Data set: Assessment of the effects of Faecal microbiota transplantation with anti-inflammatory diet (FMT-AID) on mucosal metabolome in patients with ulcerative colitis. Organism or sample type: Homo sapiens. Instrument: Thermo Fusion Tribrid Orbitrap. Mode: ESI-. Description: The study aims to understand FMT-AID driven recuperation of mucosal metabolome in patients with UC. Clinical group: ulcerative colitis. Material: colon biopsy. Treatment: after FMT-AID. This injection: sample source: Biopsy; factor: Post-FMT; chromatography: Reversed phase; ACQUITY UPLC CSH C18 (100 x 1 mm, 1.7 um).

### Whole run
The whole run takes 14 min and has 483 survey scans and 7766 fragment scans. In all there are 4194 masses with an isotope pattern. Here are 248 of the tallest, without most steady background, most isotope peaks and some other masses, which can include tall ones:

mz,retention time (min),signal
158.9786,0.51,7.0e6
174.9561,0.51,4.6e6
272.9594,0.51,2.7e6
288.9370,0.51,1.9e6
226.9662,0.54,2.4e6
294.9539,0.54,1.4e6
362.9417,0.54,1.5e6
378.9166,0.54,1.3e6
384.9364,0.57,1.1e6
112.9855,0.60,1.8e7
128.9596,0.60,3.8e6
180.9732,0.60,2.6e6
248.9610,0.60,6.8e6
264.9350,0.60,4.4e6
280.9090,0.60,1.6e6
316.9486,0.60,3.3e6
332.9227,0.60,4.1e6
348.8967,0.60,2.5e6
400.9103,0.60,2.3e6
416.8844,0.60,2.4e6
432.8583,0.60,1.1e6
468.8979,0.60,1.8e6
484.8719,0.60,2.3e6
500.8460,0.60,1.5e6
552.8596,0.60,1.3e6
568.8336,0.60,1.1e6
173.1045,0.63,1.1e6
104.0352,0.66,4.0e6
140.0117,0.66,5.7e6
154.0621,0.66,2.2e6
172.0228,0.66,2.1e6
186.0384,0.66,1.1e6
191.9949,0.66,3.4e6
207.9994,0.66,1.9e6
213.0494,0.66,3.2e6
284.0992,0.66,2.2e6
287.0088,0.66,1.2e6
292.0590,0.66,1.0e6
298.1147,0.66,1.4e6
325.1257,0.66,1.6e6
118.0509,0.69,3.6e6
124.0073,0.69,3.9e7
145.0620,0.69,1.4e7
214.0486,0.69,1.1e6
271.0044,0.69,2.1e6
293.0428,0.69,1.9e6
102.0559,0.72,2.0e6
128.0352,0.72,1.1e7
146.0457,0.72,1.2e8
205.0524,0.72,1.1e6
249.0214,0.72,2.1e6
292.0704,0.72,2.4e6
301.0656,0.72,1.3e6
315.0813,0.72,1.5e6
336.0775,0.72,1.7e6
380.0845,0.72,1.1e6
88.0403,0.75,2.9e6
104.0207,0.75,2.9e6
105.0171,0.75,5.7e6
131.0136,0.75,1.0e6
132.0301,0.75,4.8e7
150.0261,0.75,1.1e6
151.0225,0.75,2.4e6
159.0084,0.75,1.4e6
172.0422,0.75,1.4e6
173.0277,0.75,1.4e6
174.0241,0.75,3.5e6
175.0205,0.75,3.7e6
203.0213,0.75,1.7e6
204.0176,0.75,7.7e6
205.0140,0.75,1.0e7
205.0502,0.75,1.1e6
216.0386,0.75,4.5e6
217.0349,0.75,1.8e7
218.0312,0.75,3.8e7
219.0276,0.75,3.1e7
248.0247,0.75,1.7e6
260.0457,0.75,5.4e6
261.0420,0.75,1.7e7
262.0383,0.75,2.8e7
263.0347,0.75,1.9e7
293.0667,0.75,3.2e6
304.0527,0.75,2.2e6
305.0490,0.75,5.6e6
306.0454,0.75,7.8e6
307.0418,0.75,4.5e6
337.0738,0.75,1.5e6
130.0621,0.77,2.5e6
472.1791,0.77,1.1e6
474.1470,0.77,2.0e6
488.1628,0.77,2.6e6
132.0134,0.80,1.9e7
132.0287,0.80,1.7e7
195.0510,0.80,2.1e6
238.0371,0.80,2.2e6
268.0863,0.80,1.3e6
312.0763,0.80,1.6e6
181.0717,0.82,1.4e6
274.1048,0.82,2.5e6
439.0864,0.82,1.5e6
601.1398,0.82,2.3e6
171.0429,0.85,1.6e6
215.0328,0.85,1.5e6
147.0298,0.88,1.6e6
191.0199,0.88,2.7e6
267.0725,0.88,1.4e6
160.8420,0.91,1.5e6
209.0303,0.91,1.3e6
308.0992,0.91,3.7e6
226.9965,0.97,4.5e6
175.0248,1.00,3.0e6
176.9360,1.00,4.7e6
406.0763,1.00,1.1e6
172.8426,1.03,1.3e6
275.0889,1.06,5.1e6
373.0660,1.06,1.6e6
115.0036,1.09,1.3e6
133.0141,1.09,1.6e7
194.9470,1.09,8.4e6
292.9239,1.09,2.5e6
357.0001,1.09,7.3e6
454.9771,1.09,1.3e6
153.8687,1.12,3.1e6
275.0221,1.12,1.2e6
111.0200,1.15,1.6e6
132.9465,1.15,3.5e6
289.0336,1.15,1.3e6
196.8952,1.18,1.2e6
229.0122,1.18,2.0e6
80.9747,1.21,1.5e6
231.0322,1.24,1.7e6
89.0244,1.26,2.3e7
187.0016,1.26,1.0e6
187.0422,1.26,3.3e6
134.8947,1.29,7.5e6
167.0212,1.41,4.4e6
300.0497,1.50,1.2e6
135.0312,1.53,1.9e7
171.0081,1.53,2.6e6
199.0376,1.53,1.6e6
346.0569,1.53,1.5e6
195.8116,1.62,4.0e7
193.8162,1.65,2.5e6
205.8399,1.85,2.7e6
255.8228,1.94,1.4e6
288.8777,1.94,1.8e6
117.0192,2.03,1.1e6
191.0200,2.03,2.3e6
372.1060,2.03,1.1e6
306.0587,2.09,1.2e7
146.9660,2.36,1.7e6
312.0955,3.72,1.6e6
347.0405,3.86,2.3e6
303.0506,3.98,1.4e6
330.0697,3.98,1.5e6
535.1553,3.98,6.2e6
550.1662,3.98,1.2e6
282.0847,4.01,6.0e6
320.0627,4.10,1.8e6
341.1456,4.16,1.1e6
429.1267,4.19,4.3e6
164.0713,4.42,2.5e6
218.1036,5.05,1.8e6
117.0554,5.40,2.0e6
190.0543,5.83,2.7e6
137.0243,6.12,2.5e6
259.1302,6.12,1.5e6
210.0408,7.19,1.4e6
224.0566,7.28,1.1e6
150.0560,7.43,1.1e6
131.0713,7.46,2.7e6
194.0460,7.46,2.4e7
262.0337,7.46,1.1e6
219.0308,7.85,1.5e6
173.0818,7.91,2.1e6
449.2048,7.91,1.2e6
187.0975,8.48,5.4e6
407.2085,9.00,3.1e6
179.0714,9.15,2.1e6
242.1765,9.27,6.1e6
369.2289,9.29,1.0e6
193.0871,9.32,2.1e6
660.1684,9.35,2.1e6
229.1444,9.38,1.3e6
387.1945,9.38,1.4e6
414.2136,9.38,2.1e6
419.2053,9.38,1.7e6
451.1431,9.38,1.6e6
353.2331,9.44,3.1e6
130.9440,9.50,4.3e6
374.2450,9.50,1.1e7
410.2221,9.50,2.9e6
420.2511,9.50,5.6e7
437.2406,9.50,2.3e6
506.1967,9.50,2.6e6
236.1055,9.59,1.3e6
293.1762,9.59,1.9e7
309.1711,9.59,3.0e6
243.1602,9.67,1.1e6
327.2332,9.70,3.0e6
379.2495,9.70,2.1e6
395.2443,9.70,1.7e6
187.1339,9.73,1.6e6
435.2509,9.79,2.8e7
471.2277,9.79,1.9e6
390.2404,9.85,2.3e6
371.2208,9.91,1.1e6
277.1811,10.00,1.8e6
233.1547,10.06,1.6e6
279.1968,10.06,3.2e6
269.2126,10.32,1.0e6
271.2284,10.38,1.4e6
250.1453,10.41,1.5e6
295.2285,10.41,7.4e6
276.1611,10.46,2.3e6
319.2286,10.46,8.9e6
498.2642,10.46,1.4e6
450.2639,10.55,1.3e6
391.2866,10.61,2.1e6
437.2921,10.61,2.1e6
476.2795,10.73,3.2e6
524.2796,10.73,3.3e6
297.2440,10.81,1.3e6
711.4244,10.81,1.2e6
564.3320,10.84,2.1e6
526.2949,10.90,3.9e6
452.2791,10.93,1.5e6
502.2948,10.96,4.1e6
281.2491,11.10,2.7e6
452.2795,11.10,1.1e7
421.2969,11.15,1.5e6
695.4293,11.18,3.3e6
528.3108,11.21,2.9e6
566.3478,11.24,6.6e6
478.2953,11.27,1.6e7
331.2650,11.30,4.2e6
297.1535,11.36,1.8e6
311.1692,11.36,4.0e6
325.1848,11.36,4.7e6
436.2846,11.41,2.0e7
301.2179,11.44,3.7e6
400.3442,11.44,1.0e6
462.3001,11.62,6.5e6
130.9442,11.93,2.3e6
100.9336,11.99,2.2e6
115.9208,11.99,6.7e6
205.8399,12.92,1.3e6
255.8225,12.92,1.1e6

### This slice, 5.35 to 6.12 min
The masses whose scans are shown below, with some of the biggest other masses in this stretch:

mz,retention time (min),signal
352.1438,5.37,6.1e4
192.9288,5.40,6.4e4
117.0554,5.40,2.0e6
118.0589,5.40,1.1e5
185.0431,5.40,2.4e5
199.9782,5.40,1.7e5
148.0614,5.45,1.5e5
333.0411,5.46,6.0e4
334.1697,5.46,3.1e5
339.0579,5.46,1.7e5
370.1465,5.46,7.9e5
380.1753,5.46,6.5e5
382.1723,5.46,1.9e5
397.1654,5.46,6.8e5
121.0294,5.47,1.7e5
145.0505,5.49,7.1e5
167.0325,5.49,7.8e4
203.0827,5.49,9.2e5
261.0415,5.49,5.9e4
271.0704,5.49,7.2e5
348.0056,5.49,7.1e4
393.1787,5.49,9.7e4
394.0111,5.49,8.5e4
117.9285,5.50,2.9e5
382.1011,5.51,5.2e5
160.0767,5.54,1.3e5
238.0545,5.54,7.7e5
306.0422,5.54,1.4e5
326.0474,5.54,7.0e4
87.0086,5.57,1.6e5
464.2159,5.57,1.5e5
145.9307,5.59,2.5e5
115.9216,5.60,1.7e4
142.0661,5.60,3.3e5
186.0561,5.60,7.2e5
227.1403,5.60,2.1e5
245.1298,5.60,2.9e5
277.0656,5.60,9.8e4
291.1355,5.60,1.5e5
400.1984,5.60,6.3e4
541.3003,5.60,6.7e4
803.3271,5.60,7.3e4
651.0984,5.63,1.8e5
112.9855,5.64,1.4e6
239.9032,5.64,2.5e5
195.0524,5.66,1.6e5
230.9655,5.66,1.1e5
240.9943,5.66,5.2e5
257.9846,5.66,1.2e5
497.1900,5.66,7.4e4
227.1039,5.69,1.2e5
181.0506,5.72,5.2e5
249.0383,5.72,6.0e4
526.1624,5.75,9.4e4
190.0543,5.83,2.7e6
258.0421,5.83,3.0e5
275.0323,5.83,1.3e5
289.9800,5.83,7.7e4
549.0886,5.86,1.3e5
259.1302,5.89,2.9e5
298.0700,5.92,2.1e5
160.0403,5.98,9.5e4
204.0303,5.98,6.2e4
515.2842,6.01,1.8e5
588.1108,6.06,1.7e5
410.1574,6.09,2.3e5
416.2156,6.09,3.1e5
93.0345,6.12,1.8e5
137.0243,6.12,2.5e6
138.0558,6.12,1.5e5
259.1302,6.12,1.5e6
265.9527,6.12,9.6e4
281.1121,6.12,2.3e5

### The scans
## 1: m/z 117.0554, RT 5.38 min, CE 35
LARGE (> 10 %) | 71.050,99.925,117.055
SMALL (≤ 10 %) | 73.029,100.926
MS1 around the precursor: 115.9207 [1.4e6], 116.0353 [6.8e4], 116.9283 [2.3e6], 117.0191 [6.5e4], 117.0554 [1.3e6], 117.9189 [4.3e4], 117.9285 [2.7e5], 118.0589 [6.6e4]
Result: Ion formula C5H9O3-; adduct and structure open. This scan alone may not settle the call. The spectrum may be mixed.

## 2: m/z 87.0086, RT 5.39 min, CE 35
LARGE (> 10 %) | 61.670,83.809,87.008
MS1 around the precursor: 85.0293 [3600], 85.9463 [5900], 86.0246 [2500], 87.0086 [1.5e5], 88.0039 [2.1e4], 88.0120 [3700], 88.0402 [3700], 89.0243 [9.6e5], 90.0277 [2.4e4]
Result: Ion formula C3H3O3-; adduct and structure open. Possibly formed in the source.

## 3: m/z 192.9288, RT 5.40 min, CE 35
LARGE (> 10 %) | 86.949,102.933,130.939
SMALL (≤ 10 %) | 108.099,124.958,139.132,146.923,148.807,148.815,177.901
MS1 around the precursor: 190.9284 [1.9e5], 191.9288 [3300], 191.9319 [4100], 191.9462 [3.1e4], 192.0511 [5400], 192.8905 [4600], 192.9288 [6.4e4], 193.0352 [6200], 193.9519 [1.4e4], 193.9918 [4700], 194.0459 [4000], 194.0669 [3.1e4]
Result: Likely inorganic or metal-containing ion. Confidence 0.80.

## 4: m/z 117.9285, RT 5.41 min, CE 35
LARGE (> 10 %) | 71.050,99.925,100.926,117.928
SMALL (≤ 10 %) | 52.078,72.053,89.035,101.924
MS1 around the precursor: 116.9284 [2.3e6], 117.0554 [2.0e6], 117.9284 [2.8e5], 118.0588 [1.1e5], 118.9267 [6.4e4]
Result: Likely inorganic or metal-containing ion. This scan alone may not settle the call. Confidence 0.78.

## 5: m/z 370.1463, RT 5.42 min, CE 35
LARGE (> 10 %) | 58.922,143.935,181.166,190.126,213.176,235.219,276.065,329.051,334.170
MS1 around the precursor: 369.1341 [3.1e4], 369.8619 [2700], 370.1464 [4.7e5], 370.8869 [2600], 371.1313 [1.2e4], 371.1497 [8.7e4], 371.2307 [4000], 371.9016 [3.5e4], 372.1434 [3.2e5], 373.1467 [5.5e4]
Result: Ion formula C18H26Cl2N3O-; adduct and structure open. This ion alone may not settle the call. Some main peaks are unassigned, so the spectrum may be mixed.

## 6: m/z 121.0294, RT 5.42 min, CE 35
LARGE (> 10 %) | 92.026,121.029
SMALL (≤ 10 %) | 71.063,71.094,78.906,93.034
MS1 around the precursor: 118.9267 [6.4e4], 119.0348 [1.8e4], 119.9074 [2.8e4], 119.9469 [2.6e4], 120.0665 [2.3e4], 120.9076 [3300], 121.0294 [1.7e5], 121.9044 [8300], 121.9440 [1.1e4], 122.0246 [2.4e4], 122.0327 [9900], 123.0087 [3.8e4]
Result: Likely formula C7H6O2 ([M-H]-, ion C7H5O2-). Confidence 0.98.
Annotated peaks: 92.026 C6H4O-•; 93.034 C6H5O- loss of CO; 121.029 C7H5O2- precursor
Ranked candidates for C7H6O2 [M-H]-: 4-hydroxybenzaldehyde, O=Cc1ccc(O)cc1 0.48; 3-Hydroxybenzaldehyde, O=Cc1cccc(O)c1 0.12; 2-Hydroxybenzaldehyde, O=Cc1ccccc1O 0.08; none of these 0.32

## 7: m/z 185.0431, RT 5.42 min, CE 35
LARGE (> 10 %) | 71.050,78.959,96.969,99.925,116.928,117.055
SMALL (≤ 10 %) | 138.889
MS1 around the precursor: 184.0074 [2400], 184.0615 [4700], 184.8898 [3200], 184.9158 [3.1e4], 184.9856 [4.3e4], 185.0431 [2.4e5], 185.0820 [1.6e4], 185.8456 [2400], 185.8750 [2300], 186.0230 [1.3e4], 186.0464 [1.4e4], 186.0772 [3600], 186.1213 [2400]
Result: Best ion formula, uncertain: C6H10NaO5-. This ion alone may not settle the call. Some main peaks are unassigned, so the spectrum may be mixed.

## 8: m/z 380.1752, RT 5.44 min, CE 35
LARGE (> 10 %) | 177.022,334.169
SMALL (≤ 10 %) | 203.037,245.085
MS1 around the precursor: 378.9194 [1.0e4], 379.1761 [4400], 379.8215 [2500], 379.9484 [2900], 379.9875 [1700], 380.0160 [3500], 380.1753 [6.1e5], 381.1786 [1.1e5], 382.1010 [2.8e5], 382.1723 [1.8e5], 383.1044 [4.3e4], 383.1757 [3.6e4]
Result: Appears at about the same time as scan 5, and the two masses fit one molecule, C18H26ClN3O, as [M+Cl]- there and [M+HCOO]- here. The ion is then C19H27ClN3O3-.
Annotated peaks: 177.022 C9H6ClN2-; 334.169 C18H25ClN3O- loss of CH2O2

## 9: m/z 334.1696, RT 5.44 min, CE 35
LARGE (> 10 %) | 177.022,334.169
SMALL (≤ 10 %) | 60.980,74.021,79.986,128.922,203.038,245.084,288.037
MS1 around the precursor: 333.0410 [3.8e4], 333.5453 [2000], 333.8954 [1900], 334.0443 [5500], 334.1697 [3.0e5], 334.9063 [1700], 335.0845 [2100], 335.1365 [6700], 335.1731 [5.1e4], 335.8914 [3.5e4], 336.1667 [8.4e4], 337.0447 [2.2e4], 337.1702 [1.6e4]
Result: Appears at about the same time as scan 5, and together they fit one molecule, C18H26ClN3O, as [M+Cl]- there and [M-H]- here. Likely Hydroxychloroquine, CCN(CCO)CCCC(C)Nc1ccnc2cc(Cl)ccc12 (C18H26ClN3O, [M-H]-). Confidence 0.83.
Annotated peaks: 177.022 C9H6ClN2-; 203.038 C11H8ClN2-; 334.169 C18H25ClN3O- precursor
Ranked candidates for C18H26ClN3O [M-H]-: Hydroxychloroquine, CCN(CCO)CCCC(C)Nc1ccnc2cc(Cl)ccc12 0.83; CC[N+]([O-])(CC)CCCC(C)Nc1ccnc2cc(Cl)ccc12 0.04; none of these 0.13

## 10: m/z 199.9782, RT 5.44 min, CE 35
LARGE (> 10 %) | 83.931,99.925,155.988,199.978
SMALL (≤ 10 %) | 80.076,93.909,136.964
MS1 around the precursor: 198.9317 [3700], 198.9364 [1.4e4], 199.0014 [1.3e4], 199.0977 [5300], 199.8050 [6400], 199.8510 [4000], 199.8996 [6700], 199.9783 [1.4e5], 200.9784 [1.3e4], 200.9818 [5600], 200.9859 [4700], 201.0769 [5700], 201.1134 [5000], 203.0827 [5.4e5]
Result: Likely inorganic or metal-containing ion. Confidence 0.80.

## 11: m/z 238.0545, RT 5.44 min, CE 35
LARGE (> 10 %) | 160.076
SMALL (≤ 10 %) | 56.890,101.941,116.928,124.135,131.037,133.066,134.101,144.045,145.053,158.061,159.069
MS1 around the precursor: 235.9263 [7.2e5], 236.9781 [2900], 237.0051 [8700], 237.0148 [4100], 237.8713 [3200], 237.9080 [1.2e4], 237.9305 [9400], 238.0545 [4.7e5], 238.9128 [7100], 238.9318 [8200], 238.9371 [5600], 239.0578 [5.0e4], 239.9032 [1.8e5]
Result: Likely formula C11H13NO3S ([M-H]-, ion C11H12NO3S-). Confidence 0.97.
Annotated peaks: 144.045 C9H6NO- loss of C2H6O2S; 158.061 C10H8NO- loss of CH4O2S; 160.076 C10H10NO- loss of CH2O2S

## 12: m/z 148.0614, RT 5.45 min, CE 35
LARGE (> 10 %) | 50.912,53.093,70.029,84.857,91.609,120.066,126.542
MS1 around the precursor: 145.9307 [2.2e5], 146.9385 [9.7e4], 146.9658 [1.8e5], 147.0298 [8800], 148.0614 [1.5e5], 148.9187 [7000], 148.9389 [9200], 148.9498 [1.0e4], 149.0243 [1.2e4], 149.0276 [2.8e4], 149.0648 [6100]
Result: Best ion formula, uncertain: C5H10NO4-. This scan alone may not settle the call. Confidence 0.87.
Annotated peaks: 70.029 C3H4NO- loss of C2H6O3; 120.066 C4H10NO3- loss of CO

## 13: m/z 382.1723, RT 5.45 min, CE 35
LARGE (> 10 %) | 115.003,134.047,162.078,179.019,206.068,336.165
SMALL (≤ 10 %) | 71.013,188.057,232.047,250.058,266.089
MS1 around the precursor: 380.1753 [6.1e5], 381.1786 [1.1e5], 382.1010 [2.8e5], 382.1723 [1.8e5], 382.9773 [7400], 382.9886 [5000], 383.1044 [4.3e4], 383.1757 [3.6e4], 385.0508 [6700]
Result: Ion formula C19H27ClN3O3-; adduct and structure open. What was isolated is the M+2 isotope of that ion. The spectrum may be mixed.

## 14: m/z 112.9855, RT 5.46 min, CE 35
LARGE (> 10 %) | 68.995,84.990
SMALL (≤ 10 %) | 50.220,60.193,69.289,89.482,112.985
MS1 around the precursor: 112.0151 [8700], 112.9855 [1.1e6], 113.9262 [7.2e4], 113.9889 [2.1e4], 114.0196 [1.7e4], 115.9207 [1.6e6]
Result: Likely Trifluoroacetic acid, O=C(O)C(F)(F)F (C2HF3O2, [M-H]-). Confidence 0.81.
Annotated peaks: 68.995 CF3- loss of CO2; 84.990 CF3O- loss of CO; 112.985 C2F3O2- precursor
Ranked candidates for C2HF3O2 [M-H]-: Trifluoroacetic acid, O=C(O)C(F)(F)F 0.81; none of these 0.19

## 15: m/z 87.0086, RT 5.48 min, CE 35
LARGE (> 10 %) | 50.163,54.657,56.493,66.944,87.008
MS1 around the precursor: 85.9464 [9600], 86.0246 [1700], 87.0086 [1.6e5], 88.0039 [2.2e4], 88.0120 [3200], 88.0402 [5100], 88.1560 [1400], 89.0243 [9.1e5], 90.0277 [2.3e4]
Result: Ion formula C3H3O3-; adduct and structure open. Possibly formed in the source. Some main peaks are unassigned, so the spectrum may be mixed.

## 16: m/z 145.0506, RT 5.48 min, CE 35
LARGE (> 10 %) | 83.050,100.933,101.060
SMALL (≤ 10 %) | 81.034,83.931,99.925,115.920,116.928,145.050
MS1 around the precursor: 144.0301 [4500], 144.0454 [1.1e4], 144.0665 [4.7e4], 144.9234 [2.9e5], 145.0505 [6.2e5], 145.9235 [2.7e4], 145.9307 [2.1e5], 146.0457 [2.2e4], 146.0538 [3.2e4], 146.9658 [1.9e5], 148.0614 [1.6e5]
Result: Ion formula C6H9O4-; adduct and structure open. Some main peaks are unassigned, so the spectrum may be mixed.

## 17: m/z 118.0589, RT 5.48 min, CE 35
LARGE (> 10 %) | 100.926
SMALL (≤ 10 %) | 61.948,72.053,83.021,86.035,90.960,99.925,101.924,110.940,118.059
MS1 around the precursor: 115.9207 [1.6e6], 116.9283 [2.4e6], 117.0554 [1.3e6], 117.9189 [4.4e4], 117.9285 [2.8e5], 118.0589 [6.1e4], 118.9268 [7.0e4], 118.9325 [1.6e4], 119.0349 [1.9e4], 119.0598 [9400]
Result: Best ion formula, uncertain: C5H9O3-. What was isolated is the M+1 isotope of that ion. The spectrum may be mixed.

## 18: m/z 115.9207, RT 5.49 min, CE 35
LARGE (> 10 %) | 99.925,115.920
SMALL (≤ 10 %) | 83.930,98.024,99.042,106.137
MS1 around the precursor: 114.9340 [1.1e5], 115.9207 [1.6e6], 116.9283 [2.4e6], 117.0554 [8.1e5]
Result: Likely inorganic or metal-containing ion. This scan alone may not settle the call. Confidence 0.78.

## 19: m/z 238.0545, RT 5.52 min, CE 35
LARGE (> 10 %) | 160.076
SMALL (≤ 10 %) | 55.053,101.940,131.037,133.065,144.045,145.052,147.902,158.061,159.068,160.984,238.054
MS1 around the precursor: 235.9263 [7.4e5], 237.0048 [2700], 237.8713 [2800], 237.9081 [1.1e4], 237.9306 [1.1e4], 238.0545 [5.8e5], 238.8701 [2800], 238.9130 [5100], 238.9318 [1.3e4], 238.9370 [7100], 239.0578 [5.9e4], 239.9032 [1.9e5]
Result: Likely formula C11H13NO3S ([M-H]-, ion C11H12NO3S-). Confidence 0.97.
Annotated peaks: 144.045 C9H6NO- loss of C2H6O2S; 160.076 C10H10NO- loss of CH2O2S; 238.054 C11H12NO3S- precursor

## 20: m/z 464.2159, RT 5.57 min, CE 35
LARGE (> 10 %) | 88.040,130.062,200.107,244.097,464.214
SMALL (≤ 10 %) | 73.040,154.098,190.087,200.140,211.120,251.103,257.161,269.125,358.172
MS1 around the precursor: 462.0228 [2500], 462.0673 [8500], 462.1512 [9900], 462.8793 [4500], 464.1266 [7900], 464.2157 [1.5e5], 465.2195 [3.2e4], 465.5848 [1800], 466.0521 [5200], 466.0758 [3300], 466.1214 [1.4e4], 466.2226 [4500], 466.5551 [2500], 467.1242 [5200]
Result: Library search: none. Formula: undetermined.

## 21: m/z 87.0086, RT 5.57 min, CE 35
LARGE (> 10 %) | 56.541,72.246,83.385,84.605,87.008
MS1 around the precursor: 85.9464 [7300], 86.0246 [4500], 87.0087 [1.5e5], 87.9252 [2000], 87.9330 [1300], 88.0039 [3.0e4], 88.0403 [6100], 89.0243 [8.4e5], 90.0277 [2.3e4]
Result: Best ion formula, uncertain: C3H3O3-. Possibly formed in the source. Some main peaks are unassigned, so the spectrum may be mixed.

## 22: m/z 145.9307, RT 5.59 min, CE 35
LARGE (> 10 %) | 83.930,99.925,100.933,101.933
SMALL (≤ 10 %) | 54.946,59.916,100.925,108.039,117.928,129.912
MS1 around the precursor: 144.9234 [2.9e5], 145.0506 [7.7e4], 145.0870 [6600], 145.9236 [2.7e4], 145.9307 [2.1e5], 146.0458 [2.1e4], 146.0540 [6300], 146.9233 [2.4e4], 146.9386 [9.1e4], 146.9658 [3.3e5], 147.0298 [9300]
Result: Likely inorganic or metal-containing ion. Confidence 0.80.

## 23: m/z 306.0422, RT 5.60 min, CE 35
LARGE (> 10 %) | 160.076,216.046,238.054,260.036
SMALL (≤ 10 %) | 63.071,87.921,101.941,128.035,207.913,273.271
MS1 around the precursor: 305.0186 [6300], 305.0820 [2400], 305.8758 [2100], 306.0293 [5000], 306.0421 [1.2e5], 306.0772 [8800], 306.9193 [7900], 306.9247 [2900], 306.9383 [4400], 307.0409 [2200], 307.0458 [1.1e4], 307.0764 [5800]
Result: Elutes with scan 11, and together they fit one molecule, C11H13NO3S, as [M-H]- there and [M-H+HCOONa]- here. The ion is then C12H13NNaO5S-.
Annotated peaks: 128.035 C5H6NO3-; 160.076 C10H10NO-; 216.046 C10H11NNaOS- loss of C2H2O4; 238.054 C11H12NO3S- loss of CHNaO2; 260.036 C11H11NNaO3S- loss of CH2O2

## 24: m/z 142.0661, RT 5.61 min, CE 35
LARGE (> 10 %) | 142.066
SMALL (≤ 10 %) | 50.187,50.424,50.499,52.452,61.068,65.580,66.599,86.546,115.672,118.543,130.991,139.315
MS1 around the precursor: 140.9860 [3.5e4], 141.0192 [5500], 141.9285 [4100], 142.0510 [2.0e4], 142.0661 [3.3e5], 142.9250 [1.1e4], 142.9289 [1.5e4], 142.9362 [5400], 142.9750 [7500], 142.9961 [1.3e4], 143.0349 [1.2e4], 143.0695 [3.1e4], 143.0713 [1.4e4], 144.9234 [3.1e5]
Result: Ion formula C10H8N-; adduct and structure open. Possibly formed in the source.

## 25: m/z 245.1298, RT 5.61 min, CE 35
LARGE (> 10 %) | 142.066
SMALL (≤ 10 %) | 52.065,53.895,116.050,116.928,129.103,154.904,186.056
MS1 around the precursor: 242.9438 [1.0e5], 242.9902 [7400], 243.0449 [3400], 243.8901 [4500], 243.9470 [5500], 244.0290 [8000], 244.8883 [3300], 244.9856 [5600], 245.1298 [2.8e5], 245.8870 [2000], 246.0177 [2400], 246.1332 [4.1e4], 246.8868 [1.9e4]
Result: Likely Hypaphorine, C[N+](C)(C)C(Cc1c[nH]c2ccccc12)C(=O)O (C14H18N2O2, [M-H]-). Confidence 0.79.
Annotated peaks: 142.066 C10H8N-; 186.056 C11H8NO2- loss of C3H9N
Ranked candidates: Hypaphorine, C[N+](C)(C)C(Cc1c[nH]c2ccccc12)C(=O)O as [M-H]- 0.79; 3-(1H-indol-3-yl)-2-(propylamino)propanoic acid, CCCNC(Cc1c[nH]c2ccccc12)C(=O)O as [M-H]- 0.09; none of these 0.12

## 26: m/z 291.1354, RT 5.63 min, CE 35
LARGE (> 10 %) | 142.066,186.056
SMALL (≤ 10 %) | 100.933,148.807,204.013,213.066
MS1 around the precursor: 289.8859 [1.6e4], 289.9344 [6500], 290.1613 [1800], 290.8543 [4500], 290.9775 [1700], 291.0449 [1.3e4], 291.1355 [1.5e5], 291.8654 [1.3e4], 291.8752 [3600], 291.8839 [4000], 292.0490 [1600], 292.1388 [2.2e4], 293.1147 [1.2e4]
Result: Comes out with scan 25, and the two masses fit one molecule, C14H18N2O2, as [M-H]- there and [M+HCOO]- here. The ion is then C15H19N2O4-.
Annotated peaks: 142.066 C10H8N-; 186.056 C11H8NO2-

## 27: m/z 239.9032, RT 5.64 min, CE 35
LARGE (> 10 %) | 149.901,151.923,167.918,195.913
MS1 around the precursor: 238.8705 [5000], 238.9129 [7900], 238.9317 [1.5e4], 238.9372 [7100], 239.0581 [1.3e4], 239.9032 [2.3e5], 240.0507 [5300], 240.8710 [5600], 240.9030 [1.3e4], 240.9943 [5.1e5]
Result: Likely inorganic or metal-containing ion. Confidence 0.80.

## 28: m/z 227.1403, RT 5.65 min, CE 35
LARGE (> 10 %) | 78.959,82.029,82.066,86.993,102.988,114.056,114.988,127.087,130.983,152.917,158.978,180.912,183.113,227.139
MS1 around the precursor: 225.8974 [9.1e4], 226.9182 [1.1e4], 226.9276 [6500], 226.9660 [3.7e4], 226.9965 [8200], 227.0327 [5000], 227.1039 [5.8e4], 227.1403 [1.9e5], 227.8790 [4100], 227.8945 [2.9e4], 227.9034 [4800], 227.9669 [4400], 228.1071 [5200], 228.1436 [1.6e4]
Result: Tentatively Leucylproline, CC(C)CC(N)C(=O)N1CCCC1C(=O)O or a related isomer (C11H20N2O3, [M-H]-).

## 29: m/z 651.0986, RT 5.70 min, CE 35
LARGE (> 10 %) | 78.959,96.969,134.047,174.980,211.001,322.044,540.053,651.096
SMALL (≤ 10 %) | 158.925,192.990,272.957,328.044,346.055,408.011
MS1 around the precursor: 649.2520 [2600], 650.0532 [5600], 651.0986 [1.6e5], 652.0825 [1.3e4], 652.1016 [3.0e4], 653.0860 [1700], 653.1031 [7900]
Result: Likely formula C19H26N8O14P2 ([M-H]-, ion C19H25N8O14P2-). Confidence 0.99. Likely class: Pyrimidine nucleotides.
Annotated peaks: 78.959 O3P-; 96.969 H2O4P-; 134.047 C5H4N5-; 192.990 C5H6O6P-; 540.053 C15H20N5O13P2-; 651.096 C19H25N8O14P2- precursor
Ranked candidates for C19H26N8O14P2 [M-H]-: Nc1ccn(C2OC(COP(=O)(O)OC3C(CO)OC(n4cnc5c(N)ncnc54)C3O)C(OP(=O)(O)O)C2O)c(=O)n1 0.17; Nc1ccn(C2OC(COP(=O)(O)OC3C(COP(=O)(O)O)OC(n4cnc5c(N)ncnc54)C3O)C(O)C2O)c(=O)n1 0.06; Nc1ccn(C2OC(CO)C(OP(=O)(O)OCC3OC(n4cnc5c(N)ncnc54)C(O)C3OP(=O)(O)O)C2O)c(=O)n1 (in silico) 0.05; Nc1ccn(C2OC(COP(=O)(O)OC3C(CO)OC(n4cnc5c(N)ncnc54)C3OP(=O)(O)O)C(O)C2O)c(=O)n1 0.04; none of these 0.68

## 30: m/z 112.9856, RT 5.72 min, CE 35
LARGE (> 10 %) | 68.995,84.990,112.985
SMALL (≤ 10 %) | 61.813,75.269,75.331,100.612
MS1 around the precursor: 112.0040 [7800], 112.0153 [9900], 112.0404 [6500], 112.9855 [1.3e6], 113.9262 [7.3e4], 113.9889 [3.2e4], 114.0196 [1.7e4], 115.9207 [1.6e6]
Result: Likely Trifluoroacetic acid, O=C(O)C(F)(F)F (C2HF3O2, [M-H]-). Confidence 0.81.
Annotated peaks: 68.995 CF3- loss of CO2; 84.990 CF3O- loss of CO; 112.985 C2F3O2- precursor
Ranked candidates for C2HF3O2 [M-H]-: Trifluoroacetic acid, O=C(O)C(F)(F)F 0.81; none of these 0.19

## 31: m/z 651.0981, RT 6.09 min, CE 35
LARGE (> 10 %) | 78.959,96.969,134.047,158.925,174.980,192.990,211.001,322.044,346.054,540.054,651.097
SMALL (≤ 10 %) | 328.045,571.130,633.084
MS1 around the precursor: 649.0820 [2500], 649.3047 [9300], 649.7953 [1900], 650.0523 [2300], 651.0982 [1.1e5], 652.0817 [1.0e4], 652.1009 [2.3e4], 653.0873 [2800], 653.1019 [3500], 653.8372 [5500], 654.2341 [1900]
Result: Likely formula C19H26N8O14P2 ([M-H]-, ion C19H25N8O14P2-). Confidence 0.99.
Annotated peaks: 78.959 O3P-; 96.969 H2O4P-; 134.047 C5H4N5-; 174.980 C5H4O5P-; 571.130 C19H24N8O11P- loss of HPO3; 633.084 C19H23N8O13P2- loss of H2O; 651.097 C19H25N8O14P2- precursor
Ranked candidates for C19H26N8O14P2 [M-H]-: Nc1ccn(C2OC(COP(=O)(O)OC3C(CO)OC(n4cnc5c(N)ncnc54)C3O)C(OP(=O)(O)O)C2O)c(=O)n1 0.17; Nc1ccn(C2OC(COP(=O)(O)OC3C(COP(=O)(O)O)OC(n4cnc5c(N)ncnc54)C3O)C(O)C2O)c(=O)n1 0.06; Nc1ccn(C2OC(CO)C(OP(=O)(O)OCC3OC(n4cnc5c(N)ncnc54)C(O)C3OP(=O)(O)O)C2O)c(=O)n1 (in silico) 0.05; Nc1ccn(C2OC(COP(=O)(O)OC3C(CO)OC(n4cnc5c(N)ncnc54)C3OP(=O)(O)O)C(O)C2O)c(=O)n1 0.04; none of these 0.68

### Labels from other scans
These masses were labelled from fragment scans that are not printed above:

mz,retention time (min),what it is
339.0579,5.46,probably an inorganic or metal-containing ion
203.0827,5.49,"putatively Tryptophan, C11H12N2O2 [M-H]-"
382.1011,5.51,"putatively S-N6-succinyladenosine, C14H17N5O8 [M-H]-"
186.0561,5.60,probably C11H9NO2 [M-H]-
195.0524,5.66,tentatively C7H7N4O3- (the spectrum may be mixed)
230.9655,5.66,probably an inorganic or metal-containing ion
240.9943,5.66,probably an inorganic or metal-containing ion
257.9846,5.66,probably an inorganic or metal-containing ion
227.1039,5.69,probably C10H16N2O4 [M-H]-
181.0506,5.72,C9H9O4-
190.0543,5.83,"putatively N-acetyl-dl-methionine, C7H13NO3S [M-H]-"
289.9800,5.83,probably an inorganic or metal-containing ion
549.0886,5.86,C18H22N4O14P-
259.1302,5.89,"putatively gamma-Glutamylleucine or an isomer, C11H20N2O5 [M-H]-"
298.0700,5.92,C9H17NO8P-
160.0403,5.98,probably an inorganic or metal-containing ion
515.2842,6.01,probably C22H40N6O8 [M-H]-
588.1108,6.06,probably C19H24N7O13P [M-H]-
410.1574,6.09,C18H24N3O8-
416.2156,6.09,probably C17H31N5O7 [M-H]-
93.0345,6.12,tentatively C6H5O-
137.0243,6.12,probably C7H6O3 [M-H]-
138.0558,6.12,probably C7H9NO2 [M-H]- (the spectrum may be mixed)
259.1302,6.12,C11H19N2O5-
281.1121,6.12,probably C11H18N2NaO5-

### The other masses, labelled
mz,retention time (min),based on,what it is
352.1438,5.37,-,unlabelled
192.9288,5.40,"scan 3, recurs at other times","probably an inorganic or metal-containing ion (perhaps background, or a peak's tail)"
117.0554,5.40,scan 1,probably C5H9O3- (the spectrum may be mixed)
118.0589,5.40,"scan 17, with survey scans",probably an isotope peak of 117.0554
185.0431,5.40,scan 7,tentatively C6H10NaO5- (the spectrum may be mixed)
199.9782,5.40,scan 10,probably an inorganic or metal-containing ion
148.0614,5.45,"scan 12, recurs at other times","tentatively C5H10NO4- (perhaps background, or a peak's tail)"
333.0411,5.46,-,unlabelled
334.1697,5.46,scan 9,"likely Hydroxychloroquine, C18H26ClN3O [M-H]-"
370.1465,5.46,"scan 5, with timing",probably [M+Cl]- of the molecule that gives 334.1697 (likely Hydroxychloroquine)
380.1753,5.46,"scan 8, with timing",probably [M+HCOO]- of the molecule that gives 334.1697 (likely Hydroxychloroquine)
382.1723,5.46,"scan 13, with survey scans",probably an isotope peak of 380.1753
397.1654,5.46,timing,probably [M+NO3]- of the molecule that gives 334.1697 (likely Hydroxychloroquine)
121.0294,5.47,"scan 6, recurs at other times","probably C7H6O2 [M-H]- (perhaps background, or a peak's tail)"
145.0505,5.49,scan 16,probably C6H9O4- (the spectrum may be mixed)
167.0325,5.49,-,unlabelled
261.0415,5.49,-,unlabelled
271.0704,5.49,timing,probably [M-H+HCOONa]- of the molecule that gives 203.0827 (putatively Tryptophan)
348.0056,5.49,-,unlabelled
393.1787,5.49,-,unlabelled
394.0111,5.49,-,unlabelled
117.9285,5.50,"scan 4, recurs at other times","probably an inorganic or metal-containing ion (perhaps background, or a peak's tail)"
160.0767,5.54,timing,probably an in-source fragment of the molecule that gives 238.0545 (C11H13NO3S)
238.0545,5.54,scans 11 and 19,probably C11H13NO3S [M-H]-
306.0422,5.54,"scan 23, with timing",probably [M-H+HCOONa]- of the molecule that gives 238.0545 (C11H13NO3S)
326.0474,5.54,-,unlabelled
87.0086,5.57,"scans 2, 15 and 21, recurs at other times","probably C3H3O3- (perhaps background, or a peak's tail)"
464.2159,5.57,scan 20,unlabelled
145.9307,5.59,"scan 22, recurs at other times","probably an inorganic or metal-containing ion (perhaps background, or a peak's tail)"
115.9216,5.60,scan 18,probably an inorganic or metal-containing ion
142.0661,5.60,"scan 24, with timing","C10H8N-, probably an in-source fragment of the molecule that gives 245.1298 (likely Hypaphorine)"
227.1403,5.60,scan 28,"tentatively Leucylproline or an isomer, C11H20N2O3 [M-H]-"
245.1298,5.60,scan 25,"likely Hypaphorine, C14H18N2O2 [M-H]-"
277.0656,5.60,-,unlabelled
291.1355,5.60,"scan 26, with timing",probably [M+HCOO]- of the molecule that gives 245.1298 (likely Hypaphorine)
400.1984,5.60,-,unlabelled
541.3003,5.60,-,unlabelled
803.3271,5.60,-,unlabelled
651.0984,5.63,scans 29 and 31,probably C19H26N8O14P2 [M-H]-
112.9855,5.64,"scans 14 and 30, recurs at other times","likely Trifluoroacetic acid, C2HF3O2 [M-H]-, usually a lab contaminant (perhaps background, or a peak's tail)"
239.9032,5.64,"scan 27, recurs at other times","probably an inorganic or metal-containing ion (perhaps background, or a peak's tail)"
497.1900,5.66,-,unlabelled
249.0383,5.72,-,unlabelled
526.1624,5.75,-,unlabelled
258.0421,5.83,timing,probably [M-H+HCOONa]- of the molecule that gives 190.0543 (putatively N-acetyl-dl-methionine)
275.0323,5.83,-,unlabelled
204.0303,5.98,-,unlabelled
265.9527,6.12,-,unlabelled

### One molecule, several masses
- At 5.46 min, 4 masses probably come from one molecule, likely Hydroxychloroquine (C18H26ClN3O): 334.1697 [M-H]-, 380.1753 [M+HCOO]-, 370.1465 [M+Cl]- and 397.1654 [M+NO3]-.
- At 5.49 min, 2 masses probably come from one molecule, putatively Tryptophan (C11H12N2O2): 203.0827 [M-H]- and 271.0704 [M-H+HCOONa]-.
- At 5.54 min, 3 masses probably come from one molecule, C11H13NO3S: 238.0545 [M-H]-, 306.0422 [M-H+HCOONa]- and 160.0767 fragment.
- At 5.60 min, 3 masses probably come from one molecule, likely Hypaphorine (C14H18N2O2): 245.1298 [M-H]-, 291.1355 [M+HCOO]- and 142.0661 fragment.
- At 5.83 min, 2 masses probably come from one molecule, putatively N-acetyl-dl-methionine (C7H13NO3S): 190.0543 [M-H]- and 258.0421 [M-H+HCOONa]-.